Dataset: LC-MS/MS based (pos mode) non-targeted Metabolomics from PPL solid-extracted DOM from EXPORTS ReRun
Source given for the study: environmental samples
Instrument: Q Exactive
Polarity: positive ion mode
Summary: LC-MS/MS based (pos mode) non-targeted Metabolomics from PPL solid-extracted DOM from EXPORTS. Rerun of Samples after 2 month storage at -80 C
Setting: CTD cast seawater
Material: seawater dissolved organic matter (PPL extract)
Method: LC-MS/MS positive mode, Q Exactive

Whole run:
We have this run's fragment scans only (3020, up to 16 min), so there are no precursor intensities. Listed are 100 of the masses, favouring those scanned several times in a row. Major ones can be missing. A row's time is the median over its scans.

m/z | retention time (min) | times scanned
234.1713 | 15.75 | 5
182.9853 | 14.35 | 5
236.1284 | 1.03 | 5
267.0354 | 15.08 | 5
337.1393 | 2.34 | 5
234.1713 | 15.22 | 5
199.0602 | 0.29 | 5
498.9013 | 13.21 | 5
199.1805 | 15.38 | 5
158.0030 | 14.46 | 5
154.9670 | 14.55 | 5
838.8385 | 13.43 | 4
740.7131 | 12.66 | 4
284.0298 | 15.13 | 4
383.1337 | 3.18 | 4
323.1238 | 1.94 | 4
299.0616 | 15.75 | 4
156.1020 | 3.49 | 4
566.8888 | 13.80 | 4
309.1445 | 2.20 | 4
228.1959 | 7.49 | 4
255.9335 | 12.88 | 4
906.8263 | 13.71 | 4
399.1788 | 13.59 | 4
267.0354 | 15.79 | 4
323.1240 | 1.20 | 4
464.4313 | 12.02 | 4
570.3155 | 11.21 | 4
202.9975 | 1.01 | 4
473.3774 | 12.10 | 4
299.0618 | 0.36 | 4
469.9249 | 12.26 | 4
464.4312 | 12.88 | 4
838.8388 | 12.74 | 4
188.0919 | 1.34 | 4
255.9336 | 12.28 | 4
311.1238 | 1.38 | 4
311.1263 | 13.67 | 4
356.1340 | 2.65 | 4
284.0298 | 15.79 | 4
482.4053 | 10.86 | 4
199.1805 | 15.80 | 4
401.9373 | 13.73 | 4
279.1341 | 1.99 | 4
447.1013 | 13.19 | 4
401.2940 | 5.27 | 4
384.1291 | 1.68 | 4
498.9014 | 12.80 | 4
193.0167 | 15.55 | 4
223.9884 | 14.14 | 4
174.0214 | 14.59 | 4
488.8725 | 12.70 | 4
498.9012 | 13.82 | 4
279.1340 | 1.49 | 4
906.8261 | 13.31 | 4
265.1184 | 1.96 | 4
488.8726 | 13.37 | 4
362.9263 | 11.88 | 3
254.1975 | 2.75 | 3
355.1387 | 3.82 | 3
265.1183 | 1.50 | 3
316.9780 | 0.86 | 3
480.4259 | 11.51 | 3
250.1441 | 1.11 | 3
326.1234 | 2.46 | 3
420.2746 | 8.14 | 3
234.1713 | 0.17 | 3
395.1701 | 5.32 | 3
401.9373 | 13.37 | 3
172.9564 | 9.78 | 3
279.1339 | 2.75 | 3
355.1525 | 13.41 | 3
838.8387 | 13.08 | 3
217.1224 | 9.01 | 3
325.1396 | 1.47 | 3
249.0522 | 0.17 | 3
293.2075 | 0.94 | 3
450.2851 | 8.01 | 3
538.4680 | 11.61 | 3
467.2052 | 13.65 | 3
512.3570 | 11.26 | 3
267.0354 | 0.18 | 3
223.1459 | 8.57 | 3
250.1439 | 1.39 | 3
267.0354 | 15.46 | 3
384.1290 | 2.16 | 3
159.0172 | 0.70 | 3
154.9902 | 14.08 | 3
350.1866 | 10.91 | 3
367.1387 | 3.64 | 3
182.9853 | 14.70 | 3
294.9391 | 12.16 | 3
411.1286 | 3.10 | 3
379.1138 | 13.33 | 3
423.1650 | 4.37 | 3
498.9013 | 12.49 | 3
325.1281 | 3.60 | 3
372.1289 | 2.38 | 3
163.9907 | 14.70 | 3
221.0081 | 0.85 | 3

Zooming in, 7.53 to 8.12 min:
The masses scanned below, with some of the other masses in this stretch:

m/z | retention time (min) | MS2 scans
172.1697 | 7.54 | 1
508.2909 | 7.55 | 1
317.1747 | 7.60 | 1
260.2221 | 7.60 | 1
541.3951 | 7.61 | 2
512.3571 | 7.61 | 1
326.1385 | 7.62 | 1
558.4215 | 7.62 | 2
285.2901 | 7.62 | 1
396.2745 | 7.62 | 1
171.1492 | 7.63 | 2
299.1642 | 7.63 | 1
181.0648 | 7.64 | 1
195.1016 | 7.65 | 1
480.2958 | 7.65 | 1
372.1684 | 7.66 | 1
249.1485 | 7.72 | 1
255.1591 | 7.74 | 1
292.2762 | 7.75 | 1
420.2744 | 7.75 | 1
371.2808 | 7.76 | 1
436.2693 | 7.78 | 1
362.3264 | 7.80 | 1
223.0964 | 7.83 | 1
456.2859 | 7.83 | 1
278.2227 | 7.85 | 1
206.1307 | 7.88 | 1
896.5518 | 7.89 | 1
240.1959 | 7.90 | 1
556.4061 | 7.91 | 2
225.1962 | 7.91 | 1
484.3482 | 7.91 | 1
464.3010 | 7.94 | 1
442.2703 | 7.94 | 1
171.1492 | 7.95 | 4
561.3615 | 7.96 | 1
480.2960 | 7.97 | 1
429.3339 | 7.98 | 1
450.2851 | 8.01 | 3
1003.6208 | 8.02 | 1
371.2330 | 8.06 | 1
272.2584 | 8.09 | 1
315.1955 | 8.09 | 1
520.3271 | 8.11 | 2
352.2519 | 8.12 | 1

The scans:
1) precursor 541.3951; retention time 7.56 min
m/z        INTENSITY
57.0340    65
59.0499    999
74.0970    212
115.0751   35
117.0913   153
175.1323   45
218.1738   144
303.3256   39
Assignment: Likely PPG (9), CC(O)COC(C)COC(C)COC(C)COC(C)COC(C)COC(C)COC(C)COC(C)CO (C27H56O10, [M+H]+). Class: Organooxygen compounds. A better scan would help confirm this.
Fragment ions:
  57.0340 = C3H5O+
  59.0499 = C3H7O+
  117.0913 = C6H13O2+
Chance of each structure for C27H56O10 [M+H]+:
  PPG (9), CC(O)COC(C)COC(C)COC(C)COC(C)COC(C)COC(C)COC(C)COC(C)CO 0.87
  other 0.13

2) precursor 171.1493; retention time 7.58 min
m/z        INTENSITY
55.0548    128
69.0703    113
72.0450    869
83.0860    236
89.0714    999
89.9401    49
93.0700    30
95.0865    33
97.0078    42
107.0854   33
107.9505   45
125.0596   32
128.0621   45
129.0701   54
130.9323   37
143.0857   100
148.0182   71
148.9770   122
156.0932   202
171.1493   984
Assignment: Likely formula C9H18N2O ([M+H]+, ion C9H19N2O+).
Fragment ions:
  55.0548 = C4H7+ (loss of C5H12N2O)
  69.0703 = C5H9+ (loss of C4H10N2O)
  72.0450 = C3H6NO+ (loss of C6H13N)
  83.0860 = C6H11+ (loss of C3H8N2O)
  89.0714 = C3H9N2O+ (loss of C6H10)
  171.1493 = C9H19N2O+ precursor
Chance of each structure for C9H18N2O [M+H]+:
  3-Cyclohexyl-1,1-dimethylurea, CN(C)C(=O)NC1CCCCC1 0.49
  other 0.51

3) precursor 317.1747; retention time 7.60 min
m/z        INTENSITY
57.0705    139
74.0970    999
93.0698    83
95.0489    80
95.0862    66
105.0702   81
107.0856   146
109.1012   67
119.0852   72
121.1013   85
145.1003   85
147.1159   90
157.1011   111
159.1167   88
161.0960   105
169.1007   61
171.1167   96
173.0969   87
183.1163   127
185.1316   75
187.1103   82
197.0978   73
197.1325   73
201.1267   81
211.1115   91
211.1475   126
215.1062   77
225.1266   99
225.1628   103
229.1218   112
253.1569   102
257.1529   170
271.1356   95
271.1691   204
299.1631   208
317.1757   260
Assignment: The ion is C19H25O4+. Another ion of the same compound would help confirm this.

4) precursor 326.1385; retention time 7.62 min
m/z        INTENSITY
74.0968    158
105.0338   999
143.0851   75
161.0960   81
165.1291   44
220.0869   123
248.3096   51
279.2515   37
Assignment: Best ion formula, uncertain: C19H20NO4+.
Fragment ions:
  74.0968 = C4H12N+
  105.0338 = C7H5O+
  143.0851 = C11H11+ (loss of C8H9NO4)
  161.0960 = C11H13O+ (loss of C8H7NO3)

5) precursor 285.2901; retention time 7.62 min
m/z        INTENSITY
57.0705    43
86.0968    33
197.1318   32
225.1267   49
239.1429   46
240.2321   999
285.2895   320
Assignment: [M+H]+ of C17H36N2O; probably N-[3-(Dimethylamino)propyl]dodecanamide, CCCCCCCCCCCC(=O)NCCCN(C)C or a near isomer.
Fragment ions:
  57.0705 = C4H9+
  240.2321 = C15H30NO+ (loss of C2H7N)
  285.2895 = C17H37N2O+ precursor

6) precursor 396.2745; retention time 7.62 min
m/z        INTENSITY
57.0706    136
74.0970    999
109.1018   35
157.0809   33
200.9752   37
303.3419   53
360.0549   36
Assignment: The ion is C22H38NO5+.
Fragment ions:
  57.0706 = C4H9+
  74.0970 = C4H12N+

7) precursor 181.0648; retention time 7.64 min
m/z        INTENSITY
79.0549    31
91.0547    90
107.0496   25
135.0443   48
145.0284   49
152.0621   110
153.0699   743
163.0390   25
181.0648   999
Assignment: The ion is C13H9O+.
Fragment ions:
  152.0621 = C12H8+•
  153.0699 = C12H9+ (loss of CO)
  181.0648 = C13H9O+ precursor
Chance of each structure:
  Fluorenone, O=C1c2ccccc2-c2ccccc21 as [M+H]+ 0.14
  4-phenylbenzoic-acid, O=C(O)c1ccc(-c2ccccc2)cc1 as [M+H-H2O]+ 0.04
  2-phenylbenzoic acid, O=C(O)c1ccccc1-c1ccccc1 as [M+H-H2O]+ 0.04
  Phenalen-1-one, O=C1C=Cc2cccc3cccc1c23 as [M+H]+ 0.03
  other 0.75

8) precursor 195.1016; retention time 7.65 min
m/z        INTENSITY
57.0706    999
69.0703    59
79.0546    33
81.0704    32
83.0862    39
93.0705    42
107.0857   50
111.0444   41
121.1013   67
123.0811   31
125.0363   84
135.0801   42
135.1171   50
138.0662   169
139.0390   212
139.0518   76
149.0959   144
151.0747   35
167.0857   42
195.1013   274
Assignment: Likely formula C11H14O3 ([M+H]+, ion C11H15O3+).
Fragment ions:
  57.0706 = C4H9+ (loss of C7H6O3)
  69.0703 = C5H9+ (loss of C6H6O3)
  93.0705 = C7H9+ (loss of C4H6O3)
  107.0857 = C8H11+ (loss of C3H4O3)
  111.0444 = C6H7O2+ (loss of C5H8O)
  121.1013 = C9H13+ (loss of C2H2O3)
  135.0801 = C9H11O+ (loss of C2H4O2)
  139.0390 = C7H7O3+ (loss of C4H8)
  149.0959 = C10H13O+ (loss of CH2O2)
  195.1013 = C11H15O3+ precursor

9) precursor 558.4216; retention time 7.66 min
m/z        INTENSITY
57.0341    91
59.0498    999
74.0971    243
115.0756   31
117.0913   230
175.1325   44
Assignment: Elutes with scan 1, and the two masses fit one molecule, C27H56O10, as [M+H]+ there and [M+NH4]+ here. The ion is then C27H60NO10+.
Fragment ions:
  57.0341 = C3H5O+
  59.0498 = C3H7O+
  117.0913 = C6H13O2+

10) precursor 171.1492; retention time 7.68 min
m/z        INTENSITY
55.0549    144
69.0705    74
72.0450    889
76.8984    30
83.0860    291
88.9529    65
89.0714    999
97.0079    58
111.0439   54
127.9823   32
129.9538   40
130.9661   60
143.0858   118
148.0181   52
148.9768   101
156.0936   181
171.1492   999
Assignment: Likely formula C9H18N2O ([M+H]+, ion C9H19N2O+).
Fragment ions:
  55.0549 = C4H7+ (loss of C5H12N2O)
  69.0705 = C5H9+ (loss of C4H10N2O)
  72.0450 = C3H6NO+ (loss of C6H13N)
  83.0860 = C6H11+ (loss of C3H8N2O)
  89.0714 = C3H9N2O+ (loss of C6H10)
  171.1492 = C9H19N2O+ precursor
Chance of each structure for C9H18N2O [M+H]+:
  3-Cyclohexyl-1,1-dimethylurea, CN(C)C(=O)NC1CCCCC1 0.49
  other 0.51

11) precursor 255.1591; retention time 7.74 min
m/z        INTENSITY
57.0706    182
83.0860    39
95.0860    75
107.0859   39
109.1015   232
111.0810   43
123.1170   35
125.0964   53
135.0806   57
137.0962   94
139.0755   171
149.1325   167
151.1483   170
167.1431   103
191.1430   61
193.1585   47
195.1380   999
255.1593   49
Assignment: Likely formula C14H22O4 ([M+H]+, ion C14H23O4+).
Fragment ions:
  57.0706 = C4H9+ (loss of C10H14O4)
  95.0860 = C7H11+ (loss of C7H12O4)
  109.1015 = C8H13+ (loss of C6H10O4)
  111.0810 = C7H11O+ (loss of C7H12O3)
  125.0964 = C8H13O+ (loss of C6H10O3)
  135.0806 = C9H11O+ (loss of C5H12O3)
  137.0962 = C9H13O+ (loss of C5H10O3)
  139.0755 = C8H11O2+ (loss of C6H12O2)
  149.1325 = C11H17+ (loss of C3H6O4)
  151.1483 = C11H19+ (loss of C3H4O4)
  167.1431 = C11H19O+ (loss of C3H4O3)
  191.1430 = C13H19O+ (loss of CH2O2 + H2O)
  193.1585 = C13H21O+ (loss of CH2O3)
  195.1380 = C12H19O2+ (loss of C2H4O2)
  255.1593 = C14H23O4+ precursor

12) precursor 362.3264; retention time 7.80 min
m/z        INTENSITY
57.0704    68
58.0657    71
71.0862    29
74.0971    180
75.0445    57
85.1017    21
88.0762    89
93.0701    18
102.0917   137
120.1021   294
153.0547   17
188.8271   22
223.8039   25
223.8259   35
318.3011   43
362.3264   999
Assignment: The ion is C20H44NO4+.
Fragment ions:
  57.0704 = C4H9+
  58.0657 = C3H8N+
  71.0862 = C5H11+
  74.0971 = C4H12N+
  75.0445 = C3H7O2+
  85.1017 = C6H13+
  88.0762 = C4H10NO+
  93.0701 = C7H9+
  102.0917 = C5H12NO+
  120.1021 = C5H14NO2+
  318.3011 = C18H40NO3+ (loss of C2H4O)
  362.3264 = C20H44NO4+ precursor

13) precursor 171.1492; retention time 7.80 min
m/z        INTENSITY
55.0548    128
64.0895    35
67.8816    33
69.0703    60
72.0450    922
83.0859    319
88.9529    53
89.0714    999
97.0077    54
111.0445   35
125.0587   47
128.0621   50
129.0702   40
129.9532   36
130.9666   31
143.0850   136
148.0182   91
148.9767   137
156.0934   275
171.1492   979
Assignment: Likely formula C9H18N2O ([M+H]+, ion C9H19N2O+).
Fragment ions:
  55.0548 = C4H7+ (loss of C5H12N2O)
  69.0703 = C5H9+ (loss of C4H10N2O)
  72.0450 = C3H6NO+ (loss of C6H13N)
  83.0859 = C6H11+ (loss of C3H8N2O)
  89.0714 = C3H9N2O+ (loss of C6H10)
  171.1492 = C9H19N2O+ precursor
Chance of each structure for C9H18N2O [M+H]+:
  3-Cyclohexyl-1,1-dimethylurea, CN(C)C(=O)NC1CCCCC1 0.49
  other 0.51

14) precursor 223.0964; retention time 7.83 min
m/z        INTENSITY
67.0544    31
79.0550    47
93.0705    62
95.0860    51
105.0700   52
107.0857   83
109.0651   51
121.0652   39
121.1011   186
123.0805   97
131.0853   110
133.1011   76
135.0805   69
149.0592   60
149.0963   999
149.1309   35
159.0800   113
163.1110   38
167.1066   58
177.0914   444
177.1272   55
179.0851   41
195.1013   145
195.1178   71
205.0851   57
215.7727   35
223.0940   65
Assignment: Likely formula C12H14O4 ([M+H]+, ion C12H15O4+).
Fragment ions:
  79.0550 = C6H7+ (loss of C6H8O4)
  93.0705 = C7H9+ (loss of C5H6O4)
  95.0860 = C7H11+ (loss of C5H4O4)
  105.0700 = C8H9+ (loss of C4H6O4)
  107.0857 = C8H11+ (loss of C4H4O4)
  109.0651 = C7H9O+ (loss of C5H6O3)
  121.1011 = C9H13+ (loss of C3H2O4)
  123.0805 = C8H11O+ (loss of C4H4O3)
  131.0853 = C10H11+ (loss of C2H4O4)
  133.1011 = C10H13+ (loss of C2H2O4)
  135.0805 = C9H11O+ (loss of C3H4O3)
  149.0963 = C10H13O+ (loss of C2H2O3)
  167.1066 = C10H15O2+ (loss of C2O2)
  177.0914 = C11H13O2+ (loss of CH2O2)
  195.1013 = C11H15O3+ (loss of CO)

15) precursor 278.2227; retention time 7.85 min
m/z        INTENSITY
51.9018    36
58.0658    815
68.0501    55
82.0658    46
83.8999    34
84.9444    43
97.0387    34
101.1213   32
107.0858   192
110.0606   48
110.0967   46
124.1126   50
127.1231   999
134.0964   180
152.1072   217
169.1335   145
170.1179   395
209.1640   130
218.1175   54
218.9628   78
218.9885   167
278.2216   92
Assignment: Best ion formula, uncertain: C16H28N3O+.
Fragment ions:
  58.0658 = C3H8N+
  68.0501 = C4H6N+
  82.0658 = C5H8N+ (loss of C11H20N2O)
  107.0858 = C8H11+ (loss of C8H17N3O)
  110.0606 = C6H8NO+ (loss of C10H20N2)
  110.0967 = C7H12N+ (loss of C9H16N2O)
  124.1126 = C8H14N+ (loss of C8H14N2O)
  127.1231 = C7H15N2+ (loss of C9H13NO)
  134.0964 = C9H12N+ (loss of C7H16N2O)
  152.1072 = C9H14NO+ (loss of C7H14N2)
  169.1335 = C9H17N2O+ (loss of C7H11N)
  278.2216 = C16H28N3O+ precursor

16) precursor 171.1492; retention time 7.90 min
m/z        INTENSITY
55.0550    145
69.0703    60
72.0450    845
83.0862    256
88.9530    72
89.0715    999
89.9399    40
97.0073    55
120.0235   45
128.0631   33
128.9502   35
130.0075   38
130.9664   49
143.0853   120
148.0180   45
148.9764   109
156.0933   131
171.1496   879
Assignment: Likely formula C9H18N2O ([M+H]+, ion C9H19N2O+).
Fragment ions:
  55.0550 = C4H7+ (loss of C5H12N2O)
  69.0703 = C5H9+ (loss of C4H10N2O)
  72.0450 = C3H6NO+ (loss of C6H13N)
  83.0862 = C6H11+ (loss of C3H8N2O)
  89.0715 = C3H9N2O+ (loss of C6H10)
  171.1496 = C9H19N2O+ precursor
Chance of each structure for C9H18N2O [M+H]+:
  3-Cyclohexyl-1,1-dimethylurea, CN(C)C(=O)NC1CCCCC1 0.50
  other 0.50

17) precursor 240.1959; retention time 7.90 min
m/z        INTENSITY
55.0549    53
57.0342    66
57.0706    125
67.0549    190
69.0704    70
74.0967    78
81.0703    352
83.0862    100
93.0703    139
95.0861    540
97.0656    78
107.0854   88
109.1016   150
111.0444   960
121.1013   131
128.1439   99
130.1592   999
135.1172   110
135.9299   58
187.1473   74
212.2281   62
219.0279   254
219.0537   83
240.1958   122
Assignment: The ion is C14H26NO2+.
Fragment ions:
  55.0549 = C4H7+ (loss of C10H19NO2)
  57.0342 = C3H5O+ (loss of C11H21NO)
  57.0706 = C4H9+ (loss of C10H17NO2)
  67.0549 = C5H7+ (loss of C9H19NO2)
  69.0704 = C5H9+ (loss of C9H17NO2)
  81.0703 = C6H9+ (loss of C8H17NO2)
  83.0862 = C6H11+ (loss of C8H15NO2)
  93.0703 = C7H9+ (loss of C7H17NO2)
  95.0861 = C7H11+ (loss of C7H15NO2)
  97.0656 = C6H9O+ (loss of C8H17NO)
  107.0854 = C8H11+ (loss of C6H15NO2)
  109.1016 = C8H13+ (loss of C6H13NO2)
  111.0444 = C6H7O2+ (loss of C8H19N)
  121.1013 = C9H13+ (loss of C5H13NO2)
  135.1172 = C10H15+ (loss of C4H11NO2)
  240.1958 = C14H26NO2+ precursor

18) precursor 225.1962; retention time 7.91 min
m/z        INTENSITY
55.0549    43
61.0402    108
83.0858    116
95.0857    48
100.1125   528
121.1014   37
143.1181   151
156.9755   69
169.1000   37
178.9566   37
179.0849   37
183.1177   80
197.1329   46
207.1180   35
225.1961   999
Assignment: C13H24N2O, seen as [M+H]+; assigned to Dicyclohexylurea, O=C(NC1CCCCC1)NC1CCCCC1.
Fragment ions:
  55.0549 = C4H7+ (loss of C9H18N2O)
  83.0858 = C6H11+ from *C1CCCCC1
  95.0857 = C7H11+ (loss of C6H14N2O)
  100.1125 = C6H14N+ from *NC1CCCCC1
  121.1014 = C9H13+ (loss of C4H12N2O)
  143.1181 = C7H15N2O+ from *NC(=O)NC1CCCCC1
  225.1961 = C13H25N2O+ precursor
Chance of each structure for C13H24N2O [M+H]+:
  Dicyclohexylurea, O=C(NC1CCCCC1)NC1CCCCC1 0.92
  other 0.08

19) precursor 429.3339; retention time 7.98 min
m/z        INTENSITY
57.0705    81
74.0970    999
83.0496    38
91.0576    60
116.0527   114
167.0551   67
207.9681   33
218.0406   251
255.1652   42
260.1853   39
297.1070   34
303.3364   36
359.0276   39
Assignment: By mass alone: 74.0970 C4H12N+, 57.0705 C4H9+. No formula scored well. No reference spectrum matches.

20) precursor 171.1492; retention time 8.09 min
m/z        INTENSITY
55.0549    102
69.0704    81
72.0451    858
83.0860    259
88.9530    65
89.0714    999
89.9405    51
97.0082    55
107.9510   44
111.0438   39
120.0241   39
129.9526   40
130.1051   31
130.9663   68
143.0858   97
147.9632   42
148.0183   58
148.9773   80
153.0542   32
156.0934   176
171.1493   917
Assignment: Likely formula C9H18N2O ([M+H]+, ion C9H19N2O+).
Fragment ions:
  55.0549 = C4H7+ (loss of C5H12N2O)
  69.0704 = C5H9+ (loss of C4H10N2O)
  72.0451 = C3H6NO+ (loss of C6H13N)
  83.0860 = C6H11+ (loss of C3H8N2O)
  89.0714 = C3H9N2O+ (loss of C6H10)
  171.1493 = C9H19N2O+ precursor
Chance of each structure for C9H18N2O [M+H]+:
  3-Cyclohexyl-1,1-dimethylurea, CN(C)C(=O)NC1CCCCC1 0.49
  other 0.51

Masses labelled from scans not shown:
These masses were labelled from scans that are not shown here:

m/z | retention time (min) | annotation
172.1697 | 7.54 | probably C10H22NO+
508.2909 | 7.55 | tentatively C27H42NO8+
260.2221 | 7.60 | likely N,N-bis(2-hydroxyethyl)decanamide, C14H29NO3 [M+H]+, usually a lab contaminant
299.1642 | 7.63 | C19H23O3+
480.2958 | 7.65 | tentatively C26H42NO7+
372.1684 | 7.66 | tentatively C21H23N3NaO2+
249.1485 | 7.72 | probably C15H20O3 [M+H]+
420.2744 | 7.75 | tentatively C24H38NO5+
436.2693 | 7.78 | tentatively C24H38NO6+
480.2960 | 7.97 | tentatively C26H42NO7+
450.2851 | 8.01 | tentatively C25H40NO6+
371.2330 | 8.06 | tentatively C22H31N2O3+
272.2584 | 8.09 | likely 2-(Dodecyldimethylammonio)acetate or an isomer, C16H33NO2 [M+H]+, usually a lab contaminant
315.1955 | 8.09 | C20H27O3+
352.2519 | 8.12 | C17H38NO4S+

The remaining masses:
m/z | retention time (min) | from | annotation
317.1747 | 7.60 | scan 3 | probably C19H25O4+
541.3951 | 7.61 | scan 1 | likely PPG (9), C27H56O10 [M+H]+, usually a lab contaminant
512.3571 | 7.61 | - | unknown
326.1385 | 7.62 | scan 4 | tentatively C19H20NO4+
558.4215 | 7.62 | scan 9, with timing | probably [M+NH4]+ of the molecule that gives 541.3951 (likely PPG (9)), usually a lab contaminant
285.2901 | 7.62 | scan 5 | likely N-[3-(Dimethylamino)propyl]dodecanamide or an isomer, C17H36N2O [M+H]+, usually a lab contaminant
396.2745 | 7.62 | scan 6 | C22H38NO5+
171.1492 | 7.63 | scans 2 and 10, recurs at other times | probably C9H18N2O [M+H]+ (perhaps background, or a peak's tail)
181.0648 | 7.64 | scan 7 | C13H9O+
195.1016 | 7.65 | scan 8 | probably C11H14O3 [M+H]+
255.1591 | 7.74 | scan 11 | probably C14H22O4 [M+H]+
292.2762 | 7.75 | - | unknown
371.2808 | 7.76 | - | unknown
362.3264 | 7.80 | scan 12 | C20H44NO4+
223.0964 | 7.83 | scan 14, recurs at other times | probably C12H14O4 [M+H]+ (perhaps background, or a peak's tail)
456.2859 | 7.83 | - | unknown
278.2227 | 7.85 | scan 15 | tentatively C16H28N3O+
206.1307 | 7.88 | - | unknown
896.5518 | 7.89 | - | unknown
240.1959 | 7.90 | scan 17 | C14H26NO2+
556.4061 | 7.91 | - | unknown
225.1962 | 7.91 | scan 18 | Dicyclohexylurea, C13H24N2O [M+H]+, usually a lab contaminant
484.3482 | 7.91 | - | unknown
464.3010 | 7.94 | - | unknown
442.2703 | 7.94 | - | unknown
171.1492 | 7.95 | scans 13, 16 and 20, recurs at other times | probably C9H18N2O [M+H]+ (perhaps background, or a peak's tail)
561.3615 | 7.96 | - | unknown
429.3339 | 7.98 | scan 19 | unknown
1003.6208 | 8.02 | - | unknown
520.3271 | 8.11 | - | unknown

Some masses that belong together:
- At 7.61 min, 2 masses probably come from one molecule, likely PPG (9) (C27H56O10), usually a lab contaminant: 541.3951 [M+H]+ and 558.4215 [M+NH4]+.